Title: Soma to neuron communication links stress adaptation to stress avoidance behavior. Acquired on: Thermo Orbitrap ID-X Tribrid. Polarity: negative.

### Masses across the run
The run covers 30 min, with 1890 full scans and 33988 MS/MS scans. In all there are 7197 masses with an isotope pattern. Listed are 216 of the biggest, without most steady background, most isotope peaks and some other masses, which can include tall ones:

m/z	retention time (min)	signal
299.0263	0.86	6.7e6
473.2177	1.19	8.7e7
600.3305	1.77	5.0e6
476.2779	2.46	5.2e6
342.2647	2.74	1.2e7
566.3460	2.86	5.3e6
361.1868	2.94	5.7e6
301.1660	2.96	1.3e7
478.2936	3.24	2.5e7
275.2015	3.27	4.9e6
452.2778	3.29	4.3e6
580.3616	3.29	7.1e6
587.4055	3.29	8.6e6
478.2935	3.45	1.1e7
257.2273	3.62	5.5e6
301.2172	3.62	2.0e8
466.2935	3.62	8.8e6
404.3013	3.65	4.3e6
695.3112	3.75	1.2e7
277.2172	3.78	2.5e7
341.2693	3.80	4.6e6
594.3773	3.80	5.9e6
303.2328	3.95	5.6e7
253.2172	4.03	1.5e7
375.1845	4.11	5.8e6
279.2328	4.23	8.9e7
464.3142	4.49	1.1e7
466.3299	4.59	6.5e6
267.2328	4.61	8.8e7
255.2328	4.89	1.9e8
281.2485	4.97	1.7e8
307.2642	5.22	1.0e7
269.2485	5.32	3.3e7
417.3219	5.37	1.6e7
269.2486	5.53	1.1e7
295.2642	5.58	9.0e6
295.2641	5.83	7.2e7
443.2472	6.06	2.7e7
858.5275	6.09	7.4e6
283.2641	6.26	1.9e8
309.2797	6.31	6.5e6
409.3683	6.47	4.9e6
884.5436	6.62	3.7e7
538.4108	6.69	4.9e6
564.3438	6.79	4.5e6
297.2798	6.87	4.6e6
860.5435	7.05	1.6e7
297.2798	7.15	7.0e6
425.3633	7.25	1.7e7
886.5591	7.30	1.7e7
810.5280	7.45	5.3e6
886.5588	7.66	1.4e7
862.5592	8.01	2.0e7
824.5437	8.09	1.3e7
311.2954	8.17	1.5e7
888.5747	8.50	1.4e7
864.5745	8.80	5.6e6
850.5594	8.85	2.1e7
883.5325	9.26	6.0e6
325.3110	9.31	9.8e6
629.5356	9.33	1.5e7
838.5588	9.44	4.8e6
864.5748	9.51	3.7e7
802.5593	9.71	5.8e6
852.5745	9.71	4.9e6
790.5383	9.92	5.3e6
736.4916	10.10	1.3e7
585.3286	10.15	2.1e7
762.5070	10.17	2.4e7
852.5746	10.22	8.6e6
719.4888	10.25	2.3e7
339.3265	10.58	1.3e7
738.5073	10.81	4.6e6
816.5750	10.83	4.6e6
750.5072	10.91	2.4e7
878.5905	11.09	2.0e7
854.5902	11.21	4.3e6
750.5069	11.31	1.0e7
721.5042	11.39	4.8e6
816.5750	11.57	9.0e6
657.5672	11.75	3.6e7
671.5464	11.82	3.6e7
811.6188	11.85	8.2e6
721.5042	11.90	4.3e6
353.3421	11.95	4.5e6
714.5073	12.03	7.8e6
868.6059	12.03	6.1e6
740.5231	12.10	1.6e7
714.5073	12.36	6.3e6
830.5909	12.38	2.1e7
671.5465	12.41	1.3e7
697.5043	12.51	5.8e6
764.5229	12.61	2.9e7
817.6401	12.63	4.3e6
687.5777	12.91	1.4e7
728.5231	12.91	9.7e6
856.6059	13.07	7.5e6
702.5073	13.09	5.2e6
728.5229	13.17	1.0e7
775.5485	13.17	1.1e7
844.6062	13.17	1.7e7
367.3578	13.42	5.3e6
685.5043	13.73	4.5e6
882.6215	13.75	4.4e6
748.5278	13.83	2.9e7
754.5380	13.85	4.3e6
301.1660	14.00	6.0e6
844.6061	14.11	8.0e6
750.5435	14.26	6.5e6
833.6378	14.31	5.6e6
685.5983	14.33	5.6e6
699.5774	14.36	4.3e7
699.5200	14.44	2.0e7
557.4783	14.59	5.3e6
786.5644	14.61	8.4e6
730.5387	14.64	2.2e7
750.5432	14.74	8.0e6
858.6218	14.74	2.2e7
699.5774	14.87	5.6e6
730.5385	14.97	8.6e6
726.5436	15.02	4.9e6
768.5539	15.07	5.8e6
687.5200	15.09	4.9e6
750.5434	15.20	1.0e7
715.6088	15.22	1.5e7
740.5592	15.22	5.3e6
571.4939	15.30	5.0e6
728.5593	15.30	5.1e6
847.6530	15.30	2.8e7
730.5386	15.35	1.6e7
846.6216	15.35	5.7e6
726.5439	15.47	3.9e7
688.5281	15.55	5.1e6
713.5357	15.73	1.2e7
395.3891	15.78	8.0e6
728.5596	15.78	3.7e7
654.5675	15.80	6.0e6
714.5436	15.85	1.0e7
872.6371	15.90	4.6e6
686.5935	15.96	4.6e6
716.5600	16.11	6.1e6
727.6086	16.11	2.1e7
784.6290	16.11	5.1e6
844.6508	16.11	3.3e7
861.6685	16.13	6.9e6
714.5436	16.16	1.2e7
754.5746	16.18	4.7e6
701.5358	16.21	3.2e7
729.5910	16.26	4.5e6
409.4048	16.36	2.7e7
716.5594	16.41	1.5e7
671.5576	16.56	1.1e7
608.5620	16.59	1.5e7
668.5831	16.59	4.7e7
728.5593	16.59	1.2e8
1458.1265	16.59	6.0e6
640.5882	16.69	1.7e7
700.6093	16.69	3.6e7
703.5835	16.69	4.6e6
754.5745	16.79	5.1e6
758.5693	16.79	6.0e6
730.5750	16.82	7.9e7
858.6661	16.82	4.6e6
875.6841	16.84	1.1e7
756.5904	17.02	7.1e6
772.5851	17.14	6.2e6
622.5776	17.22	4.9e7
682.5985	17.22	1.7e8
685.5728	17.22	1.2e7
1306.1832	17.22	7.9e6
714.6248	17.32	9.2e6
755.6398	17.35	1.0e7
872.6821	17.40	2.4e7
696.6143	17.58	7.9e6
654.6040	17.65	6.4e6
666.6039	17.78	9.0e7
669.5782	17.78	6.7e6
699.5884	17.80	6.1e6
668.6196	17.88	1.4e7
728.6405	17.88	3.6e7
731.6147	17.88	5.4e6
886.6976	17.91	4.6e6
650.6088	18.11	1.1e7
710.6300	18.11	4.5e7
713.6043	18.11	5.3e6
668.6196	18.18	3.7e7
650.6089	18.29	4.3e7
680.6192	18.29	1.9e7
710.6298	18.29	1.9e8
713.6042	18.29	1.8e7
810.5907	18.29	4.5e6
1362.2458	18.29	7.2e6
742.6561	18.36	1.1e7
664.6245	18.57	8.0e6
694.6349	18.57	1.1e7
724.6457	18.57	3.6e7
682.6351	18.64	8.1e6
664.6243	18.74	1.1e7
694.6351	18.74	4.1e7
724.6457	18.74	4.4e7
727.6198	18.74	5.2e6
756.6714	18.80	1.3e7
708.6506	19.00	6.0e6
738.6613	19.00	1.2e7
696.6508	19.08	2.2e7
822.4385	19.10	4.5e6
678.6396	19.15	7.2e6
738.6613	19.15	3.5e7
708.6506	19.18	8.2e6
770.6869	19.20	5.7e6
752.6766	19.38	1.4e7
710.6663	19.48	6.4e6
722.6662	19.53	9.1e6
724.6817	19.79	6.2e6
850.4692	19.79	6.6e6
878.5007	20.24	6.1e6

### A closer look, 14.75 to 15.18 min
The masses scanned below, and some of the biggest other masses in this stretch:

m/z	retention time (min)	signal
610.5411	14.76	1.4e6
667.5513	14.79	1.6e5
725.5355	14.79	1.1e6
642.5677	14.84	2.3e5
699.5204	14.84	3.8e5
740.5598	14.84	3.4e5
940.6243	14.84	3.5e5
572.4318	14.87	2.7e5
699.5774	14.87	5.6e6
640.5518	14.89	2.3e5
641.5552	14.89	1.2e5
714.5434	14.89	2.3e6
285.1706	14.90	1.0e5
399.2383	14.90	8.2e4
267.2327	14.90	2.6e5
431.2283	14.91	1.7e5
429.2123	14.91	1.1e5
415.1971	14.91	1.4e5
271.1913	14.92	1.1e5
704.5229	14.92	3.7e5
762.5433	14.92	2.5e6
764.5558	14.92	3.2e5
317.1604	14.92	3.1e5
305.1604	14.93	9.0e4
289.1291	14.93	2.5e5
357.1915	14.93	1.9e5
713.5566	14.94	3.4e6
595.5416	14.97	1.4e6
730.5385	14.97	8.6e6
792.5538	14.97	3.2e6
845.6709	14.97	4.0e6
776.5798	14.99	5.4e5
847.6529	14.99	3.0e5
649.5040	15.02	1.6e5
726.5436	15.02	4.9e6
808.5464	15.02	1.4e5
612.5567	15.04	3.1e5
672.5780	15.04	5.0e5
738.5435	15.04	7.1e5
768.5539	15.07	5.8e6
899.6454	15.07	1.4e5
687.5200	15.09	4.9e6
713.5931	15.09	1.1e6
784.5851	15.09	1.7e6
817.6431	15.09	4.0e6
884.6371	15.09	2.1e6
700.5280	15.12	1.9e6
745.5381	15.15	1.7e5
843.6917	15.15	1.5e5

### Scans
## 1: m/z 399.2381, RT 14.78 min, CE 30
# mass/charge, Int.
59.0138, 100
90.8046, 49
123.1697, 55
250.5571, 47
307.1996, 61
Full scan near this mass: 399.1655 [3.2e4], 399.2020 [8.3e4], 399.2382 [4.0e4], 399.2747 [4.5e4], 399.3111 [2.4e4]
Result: Composition C21H35O7-; not identified further. A better scan would help confirm this. Some main peaks are unassigned, so the spectrum may be mixed. The spectrum may be mixed.

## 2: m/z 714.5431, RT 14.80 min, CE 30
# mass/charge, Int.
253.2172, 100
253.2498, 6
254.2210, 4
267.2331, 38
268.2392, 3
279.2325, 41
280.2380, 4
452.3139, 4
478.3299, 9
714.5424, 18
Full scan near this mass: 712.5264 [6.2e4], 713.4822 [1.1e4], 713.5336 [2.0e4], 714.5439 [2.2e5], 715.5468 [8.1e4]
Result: Ion C40H77NO7P-, likely [M-H]- of C40H78NO7P; structure open. Class: Glycerophospholipids.
Annotated peaks: 253.2172 C16H29O2- | 267.2331 C17H31O2- | 279.2325 C18H31O2- | 478.3299 C24H49NO6P- | 714.5424 C40H77NO7P- (precursor)

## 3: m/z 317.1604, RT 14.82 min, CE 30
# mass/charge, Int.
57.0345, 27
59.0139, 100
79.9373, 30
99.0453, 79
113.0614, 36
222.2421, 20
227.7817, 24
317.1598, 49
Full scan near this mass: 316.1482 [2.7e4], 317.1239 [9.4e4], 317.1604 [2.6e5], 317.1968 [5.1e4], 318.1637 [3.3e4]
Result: Composition C15H25O7-; not identified further.
Annotated peaks: 57.0345 C3H5O- | 59.0139 C2H3O2- | 99.0453 C5H7O2- | 113.0614 C6H9O2- | 317.1598 C15H25O7- (precursor)

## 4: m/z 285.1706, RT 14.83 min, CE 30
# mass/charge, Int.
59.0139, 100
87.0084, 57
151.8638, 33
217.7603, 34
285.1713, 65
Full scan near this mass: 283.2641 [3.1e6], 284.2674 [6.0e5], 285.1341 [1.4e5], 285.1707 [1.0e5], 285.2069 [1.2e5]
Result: Ion formula probably C15H25O5-. The spectrum may be mixed.
Annotated peaks: 59.0139 C2H3O2- | 87.0084 C3H3O3- loss of C12H22O2 | 285.1713 C15H25O5- (precursor)

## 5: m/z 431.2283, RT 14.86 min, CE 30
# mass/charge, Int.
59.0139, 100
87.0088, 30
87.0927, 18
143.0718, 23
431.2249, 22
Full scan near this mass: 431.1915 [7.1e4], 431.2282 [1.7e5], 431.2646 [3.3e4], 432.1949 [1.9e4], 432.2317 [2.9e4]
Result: Ion formula probably C21H35O9-.
Annotated peaks: 59.0139 C2H3O2- | 87.0088 C3H3O3- | 143.0718 C7H11O3- | 431.2249 C21H35O9- (precursor)

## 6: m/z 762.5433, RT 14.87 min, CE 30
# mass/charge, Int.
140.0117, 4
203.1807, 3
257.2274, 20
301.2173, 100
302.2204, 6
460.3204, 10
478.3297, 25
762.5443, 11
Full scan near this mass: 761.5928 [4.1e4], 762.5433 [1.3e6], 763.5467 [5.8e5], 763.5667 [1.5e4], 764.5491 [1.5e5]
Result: Composition C44H77NO7P-; not identified further. Class: Glycerophospholipids.
Annotated peaks: 140.0117 C2H7NO4P- | 257.2274 C19H29- | 301.2173 C20H29O2- | 460.3204 C24H47NO5P- | 478.3297 C24H49NO6P- | 762.5443 C44H77NO7P- (precursor)

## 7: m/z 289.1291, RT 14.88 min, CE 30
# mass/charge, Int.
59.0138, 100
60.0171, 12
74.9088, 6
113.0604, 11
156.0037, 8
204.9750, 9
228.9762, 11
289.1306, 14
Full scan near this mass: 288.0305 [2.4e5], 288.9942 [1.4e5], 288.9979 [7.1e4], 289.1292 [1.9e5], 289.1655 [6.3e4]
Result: Composition C13H21O7-; not identified further. A better scan would help confirm this. The spectrum may be mixed.
Annotated peaks: 59.0138 C2H3O2- | 113.0604 C6H9O2- loss of C7H12O5 | 289.1306 C13H21O7- (precursor)

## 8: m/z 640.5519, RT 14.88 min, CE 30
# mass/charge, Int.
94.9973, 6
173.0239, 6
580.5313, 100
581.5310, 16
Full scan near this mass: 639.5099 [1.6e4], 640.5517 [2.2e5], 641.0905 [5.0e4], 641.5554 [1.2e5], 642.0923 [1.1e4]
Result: Probably Cer 36:1;O3, C36H71NO4, as [M+CH3COO]-.
Annotated peaks: 580.5313 C36H70NO4- loss of C2H4O2

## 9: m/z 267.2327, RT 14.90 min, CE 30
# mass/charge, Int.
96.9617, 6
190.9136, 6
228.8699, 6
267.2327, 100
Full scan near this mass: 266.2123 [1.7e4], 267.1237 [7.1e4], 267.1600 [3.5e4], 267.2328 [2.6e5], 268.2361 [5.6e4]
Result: Composition C17H31O2-; not identified further. A better scan would help confirm this.

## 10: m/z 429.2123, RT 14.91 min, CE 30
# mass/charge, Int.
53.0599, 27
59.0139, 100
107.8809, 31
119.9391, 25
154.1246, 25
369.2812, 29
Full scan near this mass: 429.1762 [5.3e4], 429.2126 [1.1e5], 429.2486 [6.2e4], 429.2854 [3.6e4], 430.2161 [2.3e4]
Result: Composition C21H33O9-; not identified further. A better scan would help confirm this. The spectrum may be mixed.

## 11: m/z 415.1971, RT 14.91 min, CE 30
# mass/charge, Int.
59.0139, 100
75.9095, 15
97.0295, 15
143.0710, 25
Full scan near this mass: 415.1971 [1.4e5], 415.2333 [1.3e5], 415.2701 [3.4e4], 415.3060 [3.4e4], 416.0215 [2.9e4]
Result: Composition C20H31O9-; not identified further. A better scan would help confirm this. The spectrum may be mixed.
Annotated peaks: 59.0139 C2H3O2- | 97.0295 C5H5O2- | 143.0710 C7H11O3-

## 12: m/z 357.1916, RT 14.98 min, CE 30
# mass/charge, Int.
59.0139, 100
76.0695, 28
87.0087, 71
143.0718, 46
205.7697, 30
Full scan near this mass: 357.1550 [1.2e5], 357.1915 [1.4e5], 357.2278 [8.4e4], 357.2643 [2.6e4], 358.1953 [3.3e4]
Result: Ion formula probably C18H29O7-. The spectrum may be mixed.
Annotated peaks: 59.0139 C2H3O2- | 87.0087 C3H3O3- | 143.0718 C7H11O3-

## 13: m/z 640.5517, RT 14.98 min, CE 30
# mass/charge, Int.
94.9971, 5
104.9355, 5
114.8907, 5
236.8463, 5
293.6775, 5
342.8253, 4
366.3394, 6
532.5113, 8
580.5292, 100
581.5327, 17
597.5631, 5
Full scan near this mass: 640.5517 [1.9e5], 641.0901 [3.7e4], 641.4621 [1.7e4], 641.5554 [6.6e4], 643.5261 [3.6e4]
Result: Tentatively the lipid Cer 36:1;O3 (C36H71NO4, [M+CH3COO]-). A better scan would help confirm this.
Annotated peaks: 532.5113 C35H66NO2- loss of C3H8O4 | 580.5292 C36H70NO4- loss of C2H4O2

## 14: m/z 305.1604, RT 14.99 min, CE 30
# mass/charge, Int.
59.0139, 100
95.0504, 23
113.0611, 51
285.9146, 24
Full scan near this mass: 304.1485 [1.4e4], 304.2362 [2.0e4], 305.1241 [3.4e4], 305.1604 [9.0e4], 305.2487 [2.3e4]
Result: Ion formula probably C14H25O7-. A better scan would help confirm this.
Annotated peaks: 59.0139 C2H3O2- | 95.0504 C6H7O- | 113.0611 C6H9O2- loss of C8H16O5

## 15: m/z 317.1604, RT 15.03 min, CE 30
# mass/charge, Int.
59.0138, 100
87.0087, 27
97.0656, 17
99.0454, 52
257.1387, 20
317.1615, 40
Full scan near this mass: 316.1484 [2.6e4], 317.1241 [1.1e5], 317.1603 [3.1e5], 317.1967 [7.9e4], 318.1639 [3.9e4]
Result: Ion formula probably C15H25O7-.
Annotated peaks: 59.0138 C2H3O2- | 87.0087 C3H3O3- | 97.0656 C6H9O- | 99.0454 C5H7O2- | 257.1387 C13H21O5- loss of C2H4O2 | 317.1615 C15H25O7- (precursor)

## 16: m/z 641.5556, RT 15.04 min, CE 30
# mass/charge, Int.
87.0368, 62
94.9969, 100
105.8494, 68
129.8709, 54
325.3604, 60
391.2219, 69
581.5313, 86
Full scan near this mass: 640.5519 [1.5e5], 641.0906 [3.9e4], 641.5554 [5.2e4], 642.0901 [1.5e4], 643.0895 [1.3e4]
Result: Ion formula probably C38H74NO6-. What was isolated is the M+1 isotope of that ion. The spectrum may be mixed.

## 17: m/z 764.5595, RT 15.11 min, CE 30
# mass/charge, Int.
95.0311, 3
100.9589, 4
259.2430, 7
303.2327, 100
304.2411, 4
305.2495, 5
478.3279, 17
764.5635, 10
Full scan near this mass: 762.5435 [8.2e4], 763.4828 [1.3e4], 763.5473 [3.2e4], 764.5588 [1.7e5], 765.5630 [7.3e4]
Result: Ion C44H79NO7P-, likely [M-H]- of C44H80NO7P; structure open. Class: Glycerophospholipids.
Annotated peaks: 259.2430 C19H31- | 303.2327 C20H31O2- | 305.2495 C20H33O2- | 764.5635 C44H79NO7P- (precursor)

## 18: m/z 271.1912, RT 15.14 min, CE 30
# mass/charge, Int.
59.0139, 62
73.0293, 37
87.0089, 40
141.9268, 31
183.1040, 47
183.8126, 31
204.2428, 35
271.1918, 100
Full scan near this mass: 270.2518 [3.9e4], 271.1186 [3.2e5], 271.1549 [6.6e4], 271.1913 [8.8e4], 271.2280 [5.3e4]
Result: Ion formula probably C15H27O4-. The spectrum may be mixed.

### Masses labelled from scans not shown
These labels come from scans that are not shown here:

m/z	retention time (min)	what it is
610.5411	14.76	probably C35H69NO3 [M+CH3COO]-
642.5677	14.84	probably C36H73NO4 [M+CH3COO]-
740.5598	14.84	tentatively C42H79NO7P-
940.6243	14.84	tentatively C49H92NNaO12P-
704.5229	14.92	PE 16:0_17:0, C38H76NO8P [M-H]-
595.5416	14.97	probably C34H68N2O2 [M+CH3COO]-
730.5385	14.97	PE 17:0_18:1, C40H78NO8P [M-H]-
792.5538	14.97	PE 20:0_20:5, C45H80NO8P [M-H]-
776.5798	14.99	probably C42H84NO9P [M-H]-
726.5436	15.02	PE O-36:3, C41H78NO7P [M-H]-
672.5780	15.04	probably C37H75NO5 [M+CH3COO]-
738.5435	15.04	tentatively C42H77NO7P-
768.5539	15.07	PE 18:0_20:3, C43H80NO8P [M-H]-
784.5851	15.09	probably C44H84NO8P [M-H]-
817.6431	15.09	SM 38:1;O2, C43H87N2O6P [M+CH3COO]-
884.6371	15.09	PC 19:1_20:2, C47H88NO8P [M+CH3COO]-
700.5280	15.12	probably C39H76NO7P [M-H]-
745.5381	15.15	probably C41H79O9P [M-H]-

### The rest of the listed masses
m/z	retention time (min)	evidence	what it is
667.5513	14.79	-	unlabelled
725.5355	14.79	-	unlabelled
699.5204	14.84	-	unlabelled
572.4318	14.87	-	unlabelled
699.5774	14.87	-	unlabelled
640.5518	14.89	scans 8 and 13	likely Cer 36:1;O3, C36H71NO4 [M+CH3COO]-
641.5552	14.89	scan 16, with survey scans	probably an isotope peak of 640.5518
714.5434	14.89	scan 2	probably C40H78NO7P [M-H]-
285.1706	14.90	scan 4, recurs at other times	tentatively C15H25O5- (the spectrum may be mixed) (perhaps background, or a peak's tail)
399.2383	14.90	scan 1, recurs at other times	probably C21H35O7- (the spectrum may be mixed) (perhaps background, or a peak's tail)
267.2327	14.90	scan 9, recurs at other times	probably C17H31O2- (perhaps background, or a peak's tail)
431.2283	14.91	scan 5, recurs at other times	tentatively C21H35O9- (perhaps background, or a peak's tail)
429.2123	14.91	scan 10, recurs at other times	probably C21H33O9- (the spectrum may be mixed) (perhaps background, or a peak's tail)
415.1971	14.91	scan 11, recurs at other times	probably C20H31O9- (the spectrum may be mixed) (perhaps background, or a peak's tail)
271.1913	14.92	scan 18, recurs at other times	tentatively C15H27O4- (the spectrum may be mixed) (perhaps background, or a peak's tail)
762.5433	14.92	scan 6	C44H77NO7P-
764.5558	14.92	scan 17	probably C44H80NO7P [M-H]-
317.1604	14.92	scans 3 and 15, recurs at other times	C15H25O7- (perhaps background, or a peak's tail)
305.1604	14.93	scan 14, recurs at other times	tentatively C14H25O7- (perhaps background, or a peak's tail)
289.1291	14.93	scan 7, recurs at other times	probably C13H21O7- (the spectrum may be mixed) (perhaps background, or a peak's tail)
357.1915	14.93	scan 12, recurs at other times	tentatively C18H29O7- (the spectrum may be mixed) (perhaps background, or a peak's tail)
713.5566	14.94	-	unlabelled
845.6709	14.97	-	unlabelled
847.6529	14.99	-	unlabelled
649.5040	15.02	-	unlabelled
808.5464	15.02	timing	probably [M-H+CH3COONa]- of the molecule that gives 726.5436 (PE O-36:3)
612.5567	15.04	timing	probably [M-H]- of the molecule that gives 672.5780 (C37H75NO5)
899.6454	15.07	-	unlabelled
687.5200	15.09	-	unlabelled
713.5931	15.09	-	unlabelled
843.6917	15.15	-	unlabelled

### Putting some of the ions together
- At 15.02 min, 2 masses probably come from one molecule, PE O-36:3 (C41H78NO7P): 726.5436 [M-H]- and 808.5464 [M-H+CH3COONa]-.
- At 15.04 min, 2 masses probably come from one molecule, C37H75NO5: 672.5780 [M+CH3COO]- and 612.5567 [M-H]-.